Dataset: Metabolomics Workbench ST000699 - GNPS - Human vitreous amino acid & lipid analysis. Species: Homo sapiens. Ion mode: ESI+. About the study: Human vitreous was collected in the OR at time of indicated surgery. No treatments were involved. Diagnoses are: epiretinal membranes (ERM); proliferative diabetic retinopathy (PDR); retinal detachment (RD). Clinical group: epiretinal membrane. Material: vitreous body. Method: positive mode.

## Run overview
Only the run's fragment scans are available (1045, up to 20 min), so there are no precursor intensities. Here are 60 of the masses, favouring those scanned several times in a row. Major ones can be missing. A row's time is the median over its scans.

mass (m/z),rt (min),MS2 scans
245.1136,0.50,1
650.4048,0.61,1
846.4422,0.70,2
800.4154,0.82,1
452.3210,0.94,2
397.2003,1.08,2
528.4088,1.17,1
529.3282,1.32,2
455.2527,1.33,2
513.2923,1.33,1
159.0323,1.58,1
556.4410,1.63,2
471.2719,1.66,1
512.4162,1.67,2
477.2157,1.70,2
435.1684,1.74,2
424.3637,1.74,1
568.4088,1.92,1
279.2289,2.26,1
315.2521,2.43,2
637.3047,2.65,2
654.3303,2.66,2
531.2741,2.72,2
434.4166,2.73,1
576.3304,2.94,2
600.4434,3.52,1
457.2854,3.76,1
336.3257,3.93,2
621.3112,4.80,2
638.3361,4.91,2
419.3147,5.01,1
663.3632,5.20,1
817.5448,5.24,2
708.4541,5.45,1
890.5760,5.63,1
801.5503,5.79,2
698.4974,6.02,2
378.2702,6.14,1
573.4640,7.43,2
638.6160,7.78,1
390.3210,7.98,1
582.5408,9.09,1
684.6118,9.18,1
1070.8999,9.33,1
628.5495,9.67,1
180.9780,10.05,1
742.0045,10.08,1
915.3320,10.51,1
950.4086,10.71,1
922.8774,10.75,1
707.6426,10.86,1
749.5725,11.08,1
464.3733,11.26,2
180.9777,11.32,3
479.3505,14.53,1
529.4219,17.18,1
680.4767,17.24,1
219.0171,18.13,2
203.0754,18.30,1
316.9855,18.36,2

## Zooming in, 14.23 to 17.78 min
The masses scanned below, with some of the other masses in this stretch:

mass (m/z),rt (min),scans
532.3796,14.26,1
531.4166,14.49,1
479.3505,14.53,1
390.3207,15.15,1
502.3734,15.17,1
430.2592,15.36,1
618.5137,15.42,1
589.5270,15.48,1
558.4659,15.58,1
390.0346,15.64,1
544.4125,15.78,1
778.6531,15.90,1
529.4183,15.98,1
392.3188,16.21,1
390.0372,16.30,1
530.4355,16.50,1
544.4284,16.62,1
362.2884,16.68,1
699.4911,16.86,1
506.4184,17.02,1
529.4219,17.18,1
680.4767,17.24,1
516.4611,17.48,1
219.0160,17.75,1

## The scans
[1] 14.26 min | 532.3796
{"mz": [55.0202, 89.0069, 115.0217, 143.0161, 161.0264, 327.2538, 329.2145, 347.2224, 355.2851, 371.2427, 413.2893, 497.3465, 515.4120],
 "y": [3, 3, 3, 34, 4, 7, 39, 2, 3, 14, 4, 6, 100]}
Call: Tentative composition C28H54NO8+. Some main peaks are unassigned, so the spectrum may be mixed.

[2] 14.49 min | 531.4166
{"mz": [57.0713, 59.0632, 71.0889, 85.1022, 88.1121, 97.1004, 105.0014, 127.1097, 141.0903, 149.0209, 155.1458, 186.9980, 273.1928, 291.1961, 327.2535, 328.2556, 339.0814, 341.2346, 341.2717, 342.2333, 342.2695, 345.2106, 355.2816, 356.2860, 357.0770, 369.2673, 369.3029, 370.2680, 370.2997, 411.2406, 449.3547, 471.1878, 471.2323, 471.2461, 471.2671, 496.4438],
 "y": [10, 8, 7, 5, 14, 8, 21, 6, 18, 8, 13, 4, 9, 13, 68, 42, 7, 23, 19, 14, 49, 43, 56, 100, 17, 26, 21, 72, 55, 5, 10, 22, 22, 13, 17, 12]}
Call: Fragments with one fitting formula: 97.1004 C7H13+, 88.1121 C5H14N+. No formula scored well. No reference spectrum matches.

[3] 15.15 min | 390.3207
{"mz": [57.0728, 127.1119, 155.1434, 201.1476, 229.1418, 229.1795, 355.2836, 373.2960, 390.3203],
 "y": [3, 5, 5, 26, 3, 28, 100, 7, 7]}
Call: Tentative composition C21H44NO5+.
Peak assignments:
- m/z 390.3203 C21H44NO5+ (precursor)
- m/z 373.2960 C21H41O5+ (loss of NH3)
- m/z 355.2836 C21H39O4+ (loss of H2O + NH3)
- m/z 229.1795 C13H25O3+
- m/z 201.1476 C11H21O3+
- m/z 155.1434 C10H19O+
- m/z 127.1119 C8H15O+

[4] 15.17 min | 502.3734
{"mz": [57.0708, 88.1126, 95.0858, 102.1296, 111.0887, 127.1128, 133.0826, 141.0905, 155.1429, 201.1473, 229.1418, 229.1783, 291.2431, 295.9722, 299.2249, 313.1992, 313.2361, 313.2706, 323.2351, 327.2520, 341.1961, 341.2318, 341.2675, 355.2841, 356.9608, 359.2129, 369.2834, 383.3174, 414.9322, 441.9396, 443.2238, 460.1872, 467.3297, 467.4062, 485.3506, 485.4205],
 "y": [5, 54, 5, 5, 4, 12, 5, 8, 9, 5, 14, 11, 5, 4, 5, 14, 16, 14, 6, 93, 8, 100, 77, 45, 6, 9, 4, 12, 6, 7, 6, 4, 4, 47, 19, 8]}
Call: Tentative composition C27H52NO7+.
Peak assignments:
- m/z 485.3506 C27H49O7+ (loss of NH3)
- m/z 383.3174 C23H43O4+
- m/z 355.2841 C21H39O4+
- m/z 341.2675 C20H37O4+
- m/z 341.2318 C19H33O5+
- m/z 327.2520 C19H35O4+
- m/z 313.2361 C18H33O4+
- m/z 313.1992 C17H29O5+
- m/z 201.1473 C11H21O3+
- m/z 155.1429 C10H19O+
- m/z 141.0905 C8H13O2+
- m/z 127.1128 C8H15O+
- m/z 95.0858 C7H11+
- m/z 57.0708 C4H9+

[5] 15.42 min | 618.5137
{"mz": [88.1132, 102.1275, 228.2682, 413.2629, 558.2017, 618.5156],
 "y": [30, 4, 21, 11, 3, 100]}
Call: Fragments with one fitting formula: 102.1275 C6H16N+, 88.1132 C5H14N+. No formula scored well. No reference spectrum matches.

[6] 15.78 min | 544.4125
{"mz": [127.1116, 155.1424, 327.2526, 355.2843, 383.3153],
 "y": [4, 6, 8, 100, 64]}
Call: Formula candidates: C30H59NO5P+ 0.31. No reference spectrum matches.

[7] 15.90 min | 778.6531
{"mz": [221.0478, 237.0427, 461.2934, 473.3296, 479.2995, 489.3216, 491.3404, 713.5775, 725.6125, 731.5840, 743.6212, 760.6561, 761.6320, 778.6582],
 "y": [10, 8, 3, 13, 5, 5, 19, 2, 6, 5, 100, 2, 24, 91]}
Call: Tentative composition C47H88NO7+. The call may need more than this one scan.
Peak assignments:
- m/z 778.6582 C47H88NO7+ (precursor)
- m/z 761.6320 C47H85O7+ (loss of NH3)
- m/z 743.6212 C47H83O6+ (loss of H2O + NH3)
- m/z 725.6125 C47H81O5+ (loss of 2 H2O + NH3)

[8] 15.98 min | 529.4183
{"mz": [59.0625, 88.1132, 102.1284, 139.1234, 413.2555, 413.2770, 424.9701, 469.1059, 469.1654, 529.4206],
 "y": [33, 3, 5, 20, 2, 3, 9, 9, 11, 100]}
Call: Fragments with one fitting formula: 139.1234 C8H15N2+, 102.1284 C6H16N+, 88.1132 C5H14N+. No formula scored well. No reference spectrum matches.

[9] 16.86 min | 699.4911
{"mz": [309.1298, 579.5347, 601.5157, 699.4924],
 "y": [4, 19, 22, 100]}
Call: A weak lead: PA 34:0, C37H73O8P, [M+Na]+.
Peak assignments:
- m/z 699.4924 C37H73NaO8P+ (precursor)
- m/z 601.5157 C37H70NaO4+ (loss of H3PO4)
- m/z 579.5347 C35H72NaO4+

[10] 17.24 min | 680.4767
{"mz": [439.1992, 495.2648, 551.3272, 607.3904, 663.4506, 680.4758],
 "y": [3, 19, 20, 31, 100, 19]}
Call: Likely Tris(2,4-di-tert-butylphenyl)phosphate, CC(C)(C)c1ccc(OP(=O)(Oc2ccc(C(C)(C)C)cc2C(C)(C)C)Oc2ccc(C(C)(C)C)cc2C(C)(C)C)c(C(C)(C)C)c1 or a close isomer (C42H63O4P, [M+NH4]+). Likely class: Organic phosphoric acids and derivatives.
Peak assignments:
- m/z 680.4758 C42H67NO4P+ (precursor)
- m/z 663.4506 C42H64O4P+ (loss of NH3)
- m/z 607.3904 C38H56O4P+ (loss of C4H11N)
- m/z 551.3272 C34H48O4P+
- m/z 495.2648 C30H40O4P+
Possible structures for C42H63O4P [M+NH4]+ (probability):
- Tris(2,4-di-tert-butylphenyl)phosphate, CC(C)(C)c1ccc(OP(=O)(Oc2ccc(C(C)(C)C)cc2C(C)(C)C)Oc2ccc(C(C)(C)C)cc2C(C)(C)C)c(C(C)(C)C)c1, p=36%
- tris(3,5-ditert-butylphenyl) phosphate, CC(C)(C)c1cc(OP(=O)(Oc2cc(C(C)(C)C)cc(C(C)(C)C)c2)Oc2cc(C(C)(C)C)cc(C(C)(C)C)c2)cc(C(C)(C)C)c1, p=4%
- not listed, p=60%

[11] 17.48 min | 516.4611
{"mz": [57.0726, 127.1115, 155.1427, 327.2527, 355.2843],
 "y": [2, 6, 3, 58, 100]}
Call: Composition C30H62NO5+; not identified further. Some main peaks are unassigned, so the spectrum may be mixed.

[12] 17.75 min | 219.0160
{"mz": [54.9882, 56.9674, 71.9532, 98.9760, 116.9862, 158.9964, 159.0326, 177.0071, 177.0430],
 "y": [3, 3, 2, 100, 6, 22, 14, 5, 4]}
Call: Probably not a sample metabolite as such: calcium adduct ion, CaC4H9N3O5+.

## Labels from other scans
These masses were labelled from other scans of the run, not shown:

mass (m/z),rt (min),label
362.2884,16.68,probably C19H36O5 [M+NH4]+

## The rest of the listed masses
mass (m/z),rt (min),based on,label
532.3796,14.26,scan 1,tentatively C28H54NO8+ (the spectrum may be mixed)
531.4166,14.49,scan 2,no label
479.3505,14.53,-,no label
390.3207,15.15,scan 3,tentatively C21H44NO5+
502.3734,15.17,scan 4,tentatively C27H52NO7+
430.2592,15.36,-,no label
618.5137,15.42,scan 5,no label
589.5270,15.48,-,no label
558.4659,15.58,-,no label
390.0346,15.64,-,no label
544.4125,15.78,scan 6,no label
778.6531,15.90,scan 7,tentatively C47H88NO7+
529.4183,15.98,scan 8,no label
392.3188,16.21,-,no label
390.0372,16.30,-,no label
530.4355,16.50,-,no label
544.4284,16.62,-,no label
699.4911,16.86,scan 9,"tentatively PA 34:0, C37H73O8P [M+Na]+"
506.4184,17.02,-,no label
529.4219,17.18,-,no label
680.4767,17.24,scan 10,"likely Tris(2,4-di-tert-butylphenyl)phosphate or an isomer, C42H63O4P [M+NH4]+, usually a lab contaminant"
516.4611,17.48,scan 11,probably C30H62NO5+ (the spectrum may be mixed)
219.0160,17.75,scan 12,probably a calcium adduct ion